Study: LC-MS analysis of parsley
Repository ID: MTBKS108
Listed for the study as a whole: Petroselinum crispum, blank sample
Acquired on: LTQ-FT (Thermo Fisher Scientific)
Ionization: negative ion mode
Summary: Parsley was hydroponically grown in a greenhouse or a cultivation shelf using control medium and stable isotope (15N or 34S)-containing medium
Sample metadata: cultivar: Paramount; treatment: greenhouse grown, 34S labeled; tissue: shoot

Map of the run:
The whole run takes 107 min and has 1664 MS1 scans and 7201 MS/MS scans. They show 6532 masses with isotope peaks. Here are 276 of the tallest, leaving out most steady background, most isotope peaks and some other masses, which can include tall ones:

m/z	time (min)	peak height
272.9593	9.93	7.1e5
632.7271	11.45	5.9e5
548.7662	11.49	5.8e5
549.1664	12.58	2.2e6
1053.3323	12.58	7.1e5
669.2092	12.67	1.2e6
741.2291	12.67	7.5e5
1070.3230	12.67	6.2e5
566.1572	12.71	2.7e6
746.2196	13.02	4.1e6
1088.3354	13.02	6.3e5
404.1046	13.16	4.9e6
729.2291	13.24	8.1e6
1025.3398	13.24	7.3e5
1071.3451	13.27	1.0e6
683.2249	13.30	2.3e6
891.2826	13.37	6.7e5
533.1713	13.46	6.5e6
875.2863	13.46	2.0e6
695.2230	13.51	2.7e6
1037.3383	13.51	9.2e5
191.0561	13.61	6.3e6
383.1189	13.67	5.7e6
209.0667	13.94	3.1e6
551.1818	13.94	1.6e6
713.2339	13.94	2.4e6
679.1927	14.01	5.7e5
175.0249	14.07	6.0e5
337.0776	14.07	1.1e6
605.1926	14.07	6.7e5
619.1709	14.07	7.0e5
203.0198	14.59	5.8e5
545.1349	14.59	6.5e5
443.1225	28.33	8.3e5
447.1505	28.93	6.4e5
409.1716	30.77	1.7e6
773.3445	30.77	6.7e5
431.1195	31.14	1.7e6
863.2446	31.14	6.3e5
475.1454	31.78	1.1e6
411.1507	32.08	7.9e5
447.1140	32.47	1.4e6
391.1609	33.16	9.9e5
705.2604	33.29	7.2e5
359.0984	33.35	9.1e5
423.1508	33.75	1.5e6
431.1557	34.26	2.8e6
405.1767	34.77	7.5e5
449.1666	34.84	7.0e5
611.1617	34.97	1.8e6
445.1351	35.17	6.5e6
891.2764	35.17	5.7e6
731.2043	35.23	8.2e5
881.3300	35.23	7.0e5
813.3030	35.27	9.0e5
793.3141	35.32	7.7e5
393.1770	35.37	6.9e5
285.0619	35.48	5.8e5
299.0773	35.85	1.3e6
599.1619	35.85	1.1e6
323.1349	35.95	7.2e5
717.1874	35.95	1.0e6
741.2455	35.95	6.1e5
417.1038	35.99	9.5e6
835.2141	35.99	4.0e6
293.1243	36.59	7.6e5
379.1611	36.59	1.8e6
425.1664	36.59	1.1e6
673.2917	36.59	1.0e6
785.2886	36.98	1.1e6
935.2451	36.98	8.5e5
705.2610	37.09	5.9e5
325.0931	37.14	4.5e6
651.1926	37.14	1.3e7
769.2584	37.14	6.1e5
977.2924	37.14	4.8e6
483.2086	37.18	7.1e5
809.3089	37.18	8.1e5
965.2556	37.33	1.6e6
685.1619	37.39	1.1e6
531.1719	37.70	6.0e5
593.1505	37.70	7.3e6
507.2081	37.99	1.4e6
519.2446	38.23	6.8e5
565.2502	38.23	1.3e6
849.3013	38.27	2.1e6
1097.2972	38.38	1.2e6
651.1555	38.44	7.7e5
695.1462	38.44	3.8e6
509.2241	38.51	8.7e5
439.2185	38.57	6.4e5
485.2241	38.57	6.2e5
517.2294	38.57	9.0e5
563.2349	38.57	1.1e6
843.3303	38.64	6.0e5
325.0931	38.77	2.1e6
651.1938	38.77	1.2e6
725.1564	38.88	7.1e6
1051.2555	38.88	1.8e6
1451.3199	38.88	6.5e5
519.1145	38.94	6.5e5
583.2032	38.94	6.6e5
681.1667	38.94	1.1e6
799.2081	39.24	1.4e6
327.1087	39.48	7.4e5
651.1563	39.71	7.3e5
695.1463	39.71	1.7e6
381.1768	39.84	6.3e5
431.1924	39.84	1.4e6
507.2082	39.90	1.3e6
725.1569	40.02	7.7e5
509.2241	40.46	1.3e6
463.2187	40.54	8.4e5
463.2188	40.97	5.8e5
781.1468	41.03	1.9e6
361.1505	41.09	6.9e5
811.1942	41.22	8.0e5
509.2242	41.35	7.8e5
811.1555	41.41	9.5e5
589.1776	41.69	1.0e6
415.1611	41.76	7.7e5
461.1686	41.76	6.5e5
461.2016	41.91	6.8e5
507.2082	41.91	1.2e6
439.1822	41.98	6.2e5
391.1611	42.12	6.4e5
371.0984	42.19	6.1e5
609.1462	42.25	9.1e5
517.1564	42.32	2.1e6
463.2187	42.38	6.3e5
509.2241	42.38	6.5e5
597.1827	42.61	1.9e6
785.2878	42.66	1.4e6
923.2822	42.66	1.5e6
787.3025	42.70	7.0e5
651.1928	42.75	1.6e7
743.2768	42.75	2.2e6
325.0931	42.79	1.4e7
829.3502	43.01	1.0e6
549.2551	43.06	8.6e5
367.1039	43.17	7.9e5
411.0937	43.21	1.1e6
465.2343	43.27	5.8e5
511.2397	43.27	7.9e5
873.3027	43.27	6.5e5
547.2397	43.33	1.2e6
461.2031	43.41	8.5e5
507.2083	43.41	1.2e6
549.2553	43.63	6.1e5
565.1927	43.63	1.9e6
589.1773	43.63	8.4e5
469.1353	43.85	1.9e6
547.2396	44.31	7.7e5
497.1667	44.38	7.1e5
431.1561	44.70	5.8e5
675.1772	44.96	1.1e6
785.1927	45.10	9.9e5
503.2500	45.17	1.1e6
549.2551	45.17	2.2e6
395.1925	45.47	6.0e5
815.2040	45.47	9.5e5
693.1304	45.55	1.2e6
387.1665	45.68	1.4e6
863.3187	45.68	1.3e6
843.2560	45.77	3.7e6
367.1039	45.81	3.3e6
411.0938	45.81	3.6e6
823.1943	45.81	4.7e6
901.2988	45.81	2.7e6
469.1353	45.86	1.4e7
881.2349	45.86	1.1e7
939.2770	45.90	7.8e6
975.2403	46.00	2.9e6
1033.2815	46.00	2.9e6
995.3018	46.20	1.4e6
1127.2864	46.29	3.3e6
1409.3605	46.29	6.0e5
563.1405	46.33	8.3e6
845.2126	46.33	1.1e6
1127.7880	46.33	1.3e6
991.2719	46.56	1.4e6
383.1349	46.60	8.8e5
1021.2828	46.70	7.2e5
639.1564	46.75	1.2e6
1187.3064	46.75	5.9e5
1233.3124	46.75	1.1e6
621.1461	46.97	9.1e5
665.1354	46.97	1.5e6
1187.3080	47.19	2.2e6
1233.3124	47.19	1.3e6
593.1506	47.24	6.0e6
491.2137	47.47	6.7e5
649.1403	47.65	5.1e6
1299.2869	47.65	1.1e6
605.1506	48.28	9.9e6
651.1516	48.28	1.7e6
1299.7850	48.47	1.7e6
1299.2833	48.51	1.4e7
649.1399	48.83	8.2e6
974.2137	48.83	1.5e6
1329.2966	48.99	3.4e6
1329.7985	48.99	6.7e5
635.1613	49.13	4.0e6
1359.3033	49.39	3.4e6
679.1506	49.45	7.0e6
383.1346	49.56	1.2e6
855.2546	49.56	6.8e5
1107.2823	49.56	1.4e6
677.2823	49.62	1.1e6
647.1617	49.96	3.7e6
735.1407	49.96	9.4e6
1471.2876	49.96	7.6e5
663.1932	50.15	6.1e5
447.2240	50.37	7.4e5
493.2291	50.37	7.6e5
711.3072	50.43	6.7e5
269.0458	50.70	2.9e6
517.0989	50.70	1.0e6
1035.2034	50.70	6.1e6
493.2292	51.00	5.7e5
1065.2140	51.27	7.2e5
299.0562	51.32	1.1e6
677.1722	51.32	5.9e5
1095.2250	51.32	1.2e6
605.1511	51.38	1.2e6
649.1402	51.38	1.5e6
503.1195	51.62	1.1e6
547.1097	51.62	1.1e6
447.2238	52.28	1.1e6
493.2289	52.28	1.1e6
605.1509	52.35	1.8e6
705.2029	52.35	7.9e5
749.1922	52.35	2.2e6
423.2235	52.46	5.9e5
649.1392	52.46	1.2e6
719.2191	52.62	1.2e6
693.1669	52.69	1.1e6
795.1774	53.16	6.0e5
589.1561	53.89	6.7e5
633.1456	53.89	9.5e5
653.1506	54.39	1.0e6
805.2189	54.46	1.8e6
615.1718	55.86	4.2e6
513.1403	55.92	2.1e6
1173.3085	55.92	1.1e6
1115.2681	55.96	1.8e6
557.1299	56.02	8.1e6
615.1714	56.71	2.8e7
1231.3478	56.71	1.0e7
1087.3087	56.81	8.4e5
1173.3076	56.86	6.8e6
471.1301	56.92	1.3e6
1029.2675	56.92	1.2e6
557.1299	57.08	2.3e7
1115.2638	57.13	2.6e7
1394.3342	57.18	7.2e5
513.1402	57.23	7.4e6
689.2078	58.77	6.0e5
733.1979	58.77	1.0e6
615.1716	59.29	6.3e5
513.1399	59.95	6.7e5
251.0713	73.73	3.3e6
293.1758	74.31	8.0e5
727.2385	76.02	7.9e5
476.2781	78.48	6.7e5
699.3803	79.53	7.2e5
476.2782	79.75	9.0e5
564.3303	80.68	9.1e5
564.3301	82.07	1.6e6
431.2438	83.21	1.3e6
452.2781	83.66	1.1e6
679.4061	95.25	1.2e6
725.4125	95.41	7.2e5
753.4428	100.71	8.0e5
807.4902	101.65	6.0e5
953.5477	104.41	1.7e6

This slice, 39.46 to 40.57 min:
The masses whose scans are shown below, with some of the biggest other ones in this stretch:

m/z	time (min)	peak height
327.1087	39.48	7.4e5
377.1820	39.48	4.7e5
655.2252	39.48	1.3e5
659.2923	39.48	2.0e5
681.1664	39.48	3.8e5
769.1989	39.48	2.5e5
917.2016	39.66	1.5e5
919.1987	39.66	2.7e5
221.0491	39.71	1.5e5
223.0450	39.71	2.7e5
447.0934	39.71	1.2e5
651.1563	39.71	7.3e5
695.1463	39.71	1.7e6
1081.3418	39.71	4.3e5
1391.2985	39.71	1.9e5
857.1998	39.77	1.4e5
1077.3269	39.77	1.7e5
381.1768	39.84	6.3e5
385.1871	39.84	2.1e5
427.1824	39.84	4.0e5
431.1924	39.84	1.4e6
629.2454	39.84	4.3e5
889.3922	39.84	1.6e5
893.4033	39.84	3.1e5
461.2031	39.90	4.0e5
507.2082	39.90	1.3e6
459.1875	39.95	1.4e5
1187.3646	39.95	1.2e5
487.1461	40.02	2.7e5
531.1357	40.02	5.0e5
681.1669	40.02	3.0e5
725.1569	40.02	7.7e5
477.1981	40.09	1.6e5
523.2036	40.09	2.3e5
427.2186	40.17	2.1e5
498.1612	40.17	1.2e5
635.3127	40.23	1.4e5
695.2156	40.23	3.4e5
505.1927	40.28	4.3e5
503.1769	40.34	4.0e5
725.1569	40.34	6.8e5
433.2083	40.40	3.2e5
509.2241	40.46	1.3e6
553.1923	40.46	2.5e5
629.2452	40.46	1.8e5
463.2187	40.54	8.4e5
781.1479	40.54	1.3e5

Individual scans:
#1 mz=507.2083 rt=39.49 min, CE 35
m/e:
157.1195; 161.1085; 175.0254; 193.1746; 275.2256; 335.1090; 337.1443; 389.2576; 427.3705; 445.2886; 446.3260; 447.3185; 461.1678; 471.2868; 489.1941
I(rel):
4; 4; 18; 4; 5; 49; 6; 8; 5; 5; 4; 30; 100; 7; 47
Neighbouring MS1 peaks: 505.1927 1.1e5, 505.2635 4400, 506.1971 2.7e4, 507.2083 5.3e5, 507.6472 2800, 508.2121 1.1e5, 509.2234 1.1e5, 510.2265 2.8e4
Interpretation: Best ion formula, uncertain: C22H35O13-. A better scan would help confirm this.

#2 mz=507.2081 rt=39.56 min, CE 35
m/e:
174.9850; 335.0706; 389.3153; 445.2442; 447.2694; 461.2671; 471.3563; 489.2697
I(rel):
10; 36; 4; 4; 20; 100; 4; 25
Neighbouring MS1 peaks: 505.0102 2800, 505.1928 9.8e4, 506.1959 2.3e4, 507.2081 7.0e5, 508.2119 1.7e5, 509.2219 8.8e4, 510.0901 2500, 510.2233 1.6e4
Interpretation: Best ion formula, uncertain: C22H35O13-. This ion alone may not settle the call. Some main peaks are unassigned, so the spectrum may be mixed.

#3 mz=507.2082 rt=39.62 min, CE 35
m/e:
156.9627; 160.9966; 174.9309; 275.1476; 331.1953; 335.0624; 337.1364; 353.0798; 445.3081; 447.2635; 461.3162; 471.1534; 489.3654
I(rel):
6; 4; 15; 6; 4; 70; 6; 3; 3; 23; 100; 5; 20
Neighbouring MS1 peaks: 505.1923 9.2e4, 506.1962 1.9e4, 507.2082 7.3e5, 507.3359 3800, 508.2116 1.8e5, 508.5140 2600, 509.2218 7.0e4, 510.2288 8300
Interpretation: Best ion formula, uncertain: C22H35O13-. This ion alone may not settle the call. Some main peaks are unassigned, so the spectrum may be mixed.

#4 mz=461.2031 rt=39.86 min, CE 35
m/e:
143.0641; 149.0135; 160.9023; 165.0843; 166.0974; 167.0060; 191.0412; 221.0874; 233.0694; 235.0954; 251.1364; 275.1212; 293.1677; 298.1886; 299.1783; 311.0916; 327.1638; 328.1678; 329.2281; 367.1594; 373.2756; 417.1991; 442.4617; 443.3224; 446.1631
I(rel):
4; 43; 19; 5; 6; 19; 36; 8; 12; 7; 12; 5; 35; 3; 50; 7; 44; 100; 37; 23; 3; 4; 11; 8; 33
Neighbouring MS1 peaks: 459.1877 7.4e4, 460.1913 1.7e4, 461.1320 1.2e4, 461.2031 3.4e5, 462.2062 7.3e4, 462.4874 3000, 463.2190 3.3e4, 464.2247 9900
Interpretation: Best ion formula, uncertain: C21H33O11-. A better scan would help confirm this. Some main peaks are unassigned, so the spectrum may be mixed.

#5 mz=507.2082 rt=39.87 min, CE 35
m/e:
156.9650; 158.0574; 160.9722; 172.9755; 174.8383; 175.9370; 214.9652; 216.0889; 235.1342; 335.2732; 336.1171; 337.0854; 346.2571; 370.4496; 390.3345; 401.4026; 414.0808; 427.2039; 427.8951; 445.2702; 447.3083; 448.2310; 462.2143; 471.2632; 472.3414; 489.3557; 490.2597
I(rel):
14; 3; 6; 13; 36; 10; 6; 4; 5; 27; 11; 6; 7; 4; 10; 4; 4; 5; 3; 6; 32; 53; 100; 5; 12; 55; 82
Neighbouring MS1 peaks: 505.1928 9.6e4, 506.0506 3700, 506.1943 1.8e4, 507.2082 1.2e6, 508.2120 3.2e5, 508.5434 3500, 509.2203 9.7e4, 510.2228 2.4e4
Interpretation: Best ion formula, uncertain: C22H35O13-. This ion alone may not settle the call. Some main peaks are unassigned, so the spectrum may be mixed.

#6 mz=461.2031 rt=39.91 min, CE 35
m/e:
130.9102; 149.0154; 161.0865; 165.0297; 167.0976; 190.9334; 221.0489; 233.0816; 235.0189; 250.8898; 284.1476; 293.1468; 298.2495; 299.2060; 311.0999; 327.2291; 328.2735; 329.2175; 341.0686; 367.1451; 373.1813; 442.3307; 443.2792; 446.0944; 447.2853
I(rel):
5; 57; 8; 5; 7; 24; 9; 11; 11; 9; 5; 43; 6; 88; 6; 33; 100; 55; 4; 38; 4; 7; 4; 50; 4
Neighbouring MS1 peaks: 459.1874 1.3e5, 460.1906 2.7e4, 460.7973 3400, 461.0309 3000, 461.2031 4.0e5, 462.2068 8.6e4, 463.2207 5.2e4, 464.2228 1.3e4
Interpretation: Best ion formula, uncertain: C21H33O11-. A better scan would help confirm this. Some main peaks are unassigned, so the spectrum may be mixed.

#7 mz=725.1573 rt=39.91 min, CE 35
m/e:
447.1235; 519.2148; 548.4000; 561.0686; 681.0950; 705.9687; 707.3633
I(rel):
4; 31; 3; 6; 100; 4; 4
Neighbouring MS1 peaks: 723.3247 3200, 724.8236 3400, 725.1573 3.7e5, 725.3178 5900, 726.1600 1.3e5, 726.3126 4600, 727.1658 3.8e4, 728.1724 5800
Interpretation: Best ion formula, uncertain: C31H33O20-. A better scan would help confirm this. Confidence 0.79.
Peaks: m/z 561.0686 C28H17O13- | m/z 681.0950 C28H25O20-

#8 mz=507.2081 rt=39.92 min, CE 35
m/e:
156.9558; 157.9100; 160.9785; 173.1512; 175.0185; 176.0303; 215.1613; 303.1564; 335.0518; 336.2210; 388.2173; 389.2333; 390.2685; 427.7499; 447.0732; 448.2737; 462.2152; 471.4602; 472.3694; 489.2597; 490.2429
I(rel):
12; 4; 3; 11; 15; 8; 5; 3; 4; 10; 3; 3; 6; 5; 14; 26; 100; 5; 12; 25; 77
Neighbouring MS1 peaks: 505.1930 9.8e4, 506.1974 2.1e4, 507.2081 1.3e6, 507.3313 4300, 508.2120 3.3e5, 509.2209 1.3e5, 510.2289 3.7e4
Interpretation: Best ion formula, uncertain: C22H35O13-. This ion alone may not settle the call. Some main peaks are unassigned, so the spectrum may be mixed.

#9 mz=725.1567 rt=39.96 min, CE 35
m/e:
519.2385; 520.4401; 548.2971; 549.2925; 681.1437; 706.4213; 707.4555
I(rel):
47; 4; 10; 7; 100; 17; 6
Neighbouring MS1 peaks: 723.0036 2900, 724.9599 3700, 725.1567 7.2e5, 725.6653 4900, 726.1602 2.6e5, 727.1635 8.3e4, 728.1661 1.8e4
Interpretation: Best ion formula, uncertain: C31H33O20-. A better scan would help confirm this. Some main peaks are unassigned, so the spectrum may be mixed.

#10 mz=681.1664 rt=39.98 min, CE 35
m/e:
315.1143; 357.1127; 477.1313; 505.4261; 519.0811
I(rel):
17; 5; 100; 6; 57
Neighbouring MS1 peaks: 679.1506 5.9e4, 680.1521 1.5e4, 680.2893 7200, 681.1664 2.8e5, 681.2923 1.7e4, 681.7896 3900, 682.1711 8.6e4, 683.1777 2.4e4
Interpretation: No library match. Formula candidates: C24H34N4O17P-, score 0.15.

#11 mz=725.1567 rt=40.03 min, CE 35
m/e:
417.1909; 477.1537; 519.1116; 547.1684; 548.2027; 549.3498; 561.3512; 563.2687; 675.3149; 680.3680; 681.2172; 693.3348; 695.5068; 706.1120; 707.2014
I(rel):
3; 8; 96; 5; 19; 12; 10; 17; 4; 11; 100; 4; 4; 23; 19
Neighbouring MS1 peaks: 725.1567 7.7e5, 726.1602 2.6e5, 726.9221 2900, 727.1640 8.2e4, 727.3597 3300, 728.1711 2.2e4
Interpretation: Best ion formula, uncertain: C31H33O20-. Some main peaks are unassigned, so the spectrum may be mixed.

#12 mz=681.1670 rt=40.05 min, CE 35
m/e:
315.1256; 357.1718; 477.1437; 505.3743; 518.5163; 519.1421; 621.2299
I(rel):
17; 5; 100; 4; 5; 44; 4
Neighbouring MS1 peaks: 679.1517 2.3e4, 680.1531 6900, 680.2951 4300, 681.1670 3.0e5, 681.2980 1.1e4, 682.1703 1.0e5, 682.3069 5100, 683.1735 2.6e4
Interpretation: Best ion formula, uncertain: C30H33O18-. A better scan would help confirm this.

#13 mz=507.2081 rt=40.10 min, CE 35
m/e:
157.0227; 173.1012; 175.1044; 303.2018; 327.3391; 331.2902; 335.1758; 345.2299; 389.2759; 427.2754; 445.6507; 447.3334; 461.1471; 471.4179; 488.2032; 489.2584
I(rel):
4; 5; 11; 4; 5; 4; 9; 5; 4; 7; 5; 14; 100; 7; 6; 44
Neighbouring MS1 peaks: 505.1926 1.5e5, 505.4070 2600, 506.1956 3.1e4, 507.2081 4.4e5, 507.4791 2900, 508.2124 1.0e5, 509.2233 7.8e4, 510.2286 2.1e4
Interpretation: Best ion formula, uncertain: C22H35O13-. This ion alone may not settle the call. Some main peaks are unassigned, so the spectrum may be mixed.

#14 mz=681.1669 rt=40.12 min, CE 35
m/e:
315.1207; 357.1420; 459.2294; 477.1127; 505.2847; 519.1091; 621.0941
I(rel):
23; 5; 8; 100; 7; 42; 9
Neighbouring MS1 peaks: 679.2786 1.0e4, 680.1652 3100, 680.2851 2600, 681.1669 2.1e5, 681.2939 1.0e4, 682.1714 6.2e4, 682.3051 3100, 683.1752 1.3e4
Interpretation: Best ion formula, uncertain: C30H33O18-. A better scan would help confirm this.

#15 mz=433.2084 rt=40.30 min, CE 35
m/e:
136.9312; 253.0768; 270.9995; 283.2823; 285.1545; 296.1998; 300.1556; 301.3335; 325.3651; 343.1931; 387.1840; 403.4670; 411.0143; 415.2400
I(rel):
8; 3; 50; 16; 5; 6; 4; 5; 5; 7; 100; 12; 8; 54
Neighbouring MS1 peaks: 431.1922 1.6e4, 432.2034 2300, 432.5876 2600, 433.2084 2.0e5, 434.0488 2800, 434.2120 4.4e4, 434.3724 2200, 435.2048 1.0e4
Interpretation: Best ion formula, uncertain: C20H33O10-. A better scan would help confirm this. Some main peaks are unassigned, so the spectrum may be mixed.

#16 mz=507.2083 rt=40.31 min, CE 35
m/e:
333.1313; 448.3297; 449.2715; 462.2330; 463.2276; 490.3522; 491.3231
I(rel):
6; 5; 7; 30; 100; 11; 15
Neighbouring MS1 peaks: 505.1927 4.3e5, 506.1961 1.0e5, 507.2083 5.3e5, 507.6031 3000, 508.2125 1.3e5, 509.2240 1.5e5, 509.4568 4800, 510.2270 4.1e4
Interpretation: Best ion formula, uncertain: C22H35O13-. This ion alone may not settle the call. Some main peaks are unassigned, so the spectrum may be mixed.

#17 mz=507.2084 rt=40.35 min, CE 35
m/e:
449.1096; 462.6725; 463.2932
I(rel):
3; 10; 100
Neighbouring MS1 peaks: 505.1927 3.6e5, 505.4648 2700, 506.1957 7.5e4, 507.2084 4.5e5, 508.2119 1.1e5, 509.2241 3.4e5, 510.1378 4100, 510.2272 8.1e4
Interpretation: Best ion formula, uncertain: C22H35O13-. This ion alone may not settle the call. Some main peaks are unassigned, so the spectrum may be mixed.

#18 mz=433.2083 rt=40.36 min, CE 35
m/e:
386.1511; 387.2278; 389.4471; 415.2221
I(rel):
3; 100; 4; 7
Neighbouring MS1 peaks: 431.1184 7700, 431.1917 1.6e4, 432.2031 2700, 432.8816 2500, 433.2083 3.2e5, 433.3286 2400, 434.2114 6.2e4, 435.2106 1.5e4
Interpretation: Best ion formula, uncertain: C20H33O10-. A better scan would help confirm this. Some main peaks are unassigned, so the spectrum may be mixed.

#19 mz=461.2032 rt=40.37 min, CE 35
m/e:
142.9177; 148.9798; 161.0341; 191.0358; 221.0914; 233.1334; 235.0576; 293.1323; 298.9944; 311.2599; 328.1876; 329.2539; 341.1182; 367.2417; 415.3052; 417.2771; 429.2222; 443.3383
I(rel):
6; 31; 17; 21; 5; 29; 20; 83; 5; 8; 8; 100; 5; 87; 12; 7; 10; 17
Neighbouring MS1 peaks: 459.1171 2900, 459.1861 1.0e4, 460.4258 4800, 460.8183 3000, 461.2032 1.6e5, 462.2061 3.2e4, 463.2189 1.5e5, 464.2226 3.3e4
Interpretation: Best ion formula, uncertain: C21H33O11-. A better scan would help confirm this. Some main peaks are unassigned, so the spectrum may be mixed.

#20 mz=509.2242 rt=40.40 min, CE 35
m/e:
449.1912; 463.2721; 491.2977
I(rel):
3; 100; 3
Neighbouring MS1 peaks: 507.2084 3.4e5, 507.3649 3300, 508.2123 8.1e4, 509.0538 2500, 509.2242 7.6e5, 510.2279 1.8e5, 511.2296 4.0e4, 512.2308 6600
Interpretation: Best ion formula, uncertain: C22H37O13-. A better scan would help confirm this. Some main peaks are unassigned, so the spectrum may be mixed.

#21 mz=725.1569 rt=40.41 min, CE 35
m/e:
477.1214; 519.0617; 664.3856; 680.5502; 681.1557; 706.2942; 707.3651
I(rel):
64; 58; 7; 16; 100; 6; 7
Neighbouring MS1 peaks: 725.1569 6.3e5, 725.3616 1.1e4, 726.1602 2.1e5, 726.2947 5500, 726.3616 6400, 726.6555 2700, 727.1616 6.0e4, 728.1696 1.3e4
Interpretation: Best ion formula, uncertain: C31H33O20-. A better scan would help confirm this. Confidence 0.70.
Peaks: m/z 477.1214 C26H21O9- | m/z 519.0617 C19H19O17-

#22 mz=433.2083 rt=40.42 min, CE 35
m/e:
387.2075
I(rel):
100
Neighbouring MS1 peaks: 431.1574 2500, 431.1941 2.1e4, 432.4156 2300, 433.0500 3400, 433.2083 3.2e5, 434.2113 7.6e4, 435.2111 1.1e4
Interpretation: Best ion formula, uncertain: C20H33O10-. A better scan would help confirm this.

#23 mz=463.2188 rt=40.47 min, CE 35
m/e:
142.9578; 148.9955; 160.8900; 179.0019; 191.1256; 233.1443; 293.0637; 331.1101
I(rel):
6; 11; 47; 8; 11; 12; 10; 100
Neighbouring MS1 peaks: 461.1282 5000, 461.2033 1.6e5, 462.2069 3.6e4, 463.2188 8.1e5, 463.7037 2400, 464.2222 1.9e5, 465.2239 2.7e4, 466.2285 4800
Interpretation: Best ion formula, uncertain: C21H35O11-. This ion alone may not settle the call. Some main peaks are unassigned, so the spectrum may be mixed.

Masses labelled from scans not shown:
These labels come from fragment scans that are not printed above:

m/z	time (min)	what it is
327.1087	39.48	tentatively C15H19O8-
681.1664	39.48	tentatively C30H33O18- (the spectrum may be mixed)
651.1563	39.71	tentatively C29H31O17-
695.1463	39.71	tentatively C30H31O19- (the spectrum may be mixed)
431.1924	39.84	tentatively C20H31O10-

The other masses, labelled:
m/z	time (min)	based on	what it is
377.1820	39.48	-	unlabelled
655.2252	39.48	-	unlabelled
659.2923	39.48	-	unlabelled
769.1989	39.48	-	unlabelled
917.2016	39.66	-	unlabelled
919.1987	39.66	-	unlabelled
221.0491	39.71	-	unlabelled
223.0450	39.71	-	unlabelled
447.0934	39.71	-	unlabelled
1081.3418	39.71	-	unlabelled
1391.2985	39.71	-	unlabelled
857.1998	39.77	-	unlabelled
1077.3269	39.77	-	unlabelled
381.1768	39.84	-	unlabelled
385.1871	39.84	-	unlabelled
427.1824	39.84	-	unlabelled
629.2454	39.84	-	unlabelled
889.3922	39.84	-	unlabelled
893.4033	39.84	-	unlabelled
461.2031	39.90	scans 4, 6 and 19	tentatively C21H33O11- (the spectrum may be mixed)
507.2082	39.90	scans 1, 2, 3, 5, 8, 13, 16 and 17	tentatively C22H35O13-
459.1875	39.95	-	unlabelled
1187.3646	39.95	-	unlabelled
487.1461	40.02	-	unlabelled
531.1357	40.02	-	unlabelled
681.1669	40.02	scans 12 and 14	tentatively C30H33O18-
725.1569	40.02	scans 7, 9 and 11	tentatively C31H33O20-
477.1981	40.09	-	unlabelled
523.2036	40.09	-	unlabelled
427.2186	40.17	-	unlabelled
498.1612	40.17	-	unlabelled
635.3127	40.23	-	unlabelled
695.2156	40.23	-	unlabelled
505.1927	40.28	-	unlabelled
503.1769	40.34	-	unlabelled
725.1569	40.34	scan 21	tentatively C31H33O20-
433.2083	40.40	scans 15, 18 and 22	tentatively C20H33O10- (the spectrum may be mixed)
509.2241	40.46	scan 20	tentatively C22H37O13- (the spectrum may be mixed)
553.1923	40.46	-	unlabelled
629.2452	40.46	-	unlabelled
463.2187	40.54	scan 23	tentatively C21H35O11- (the spectrum may be mixed)
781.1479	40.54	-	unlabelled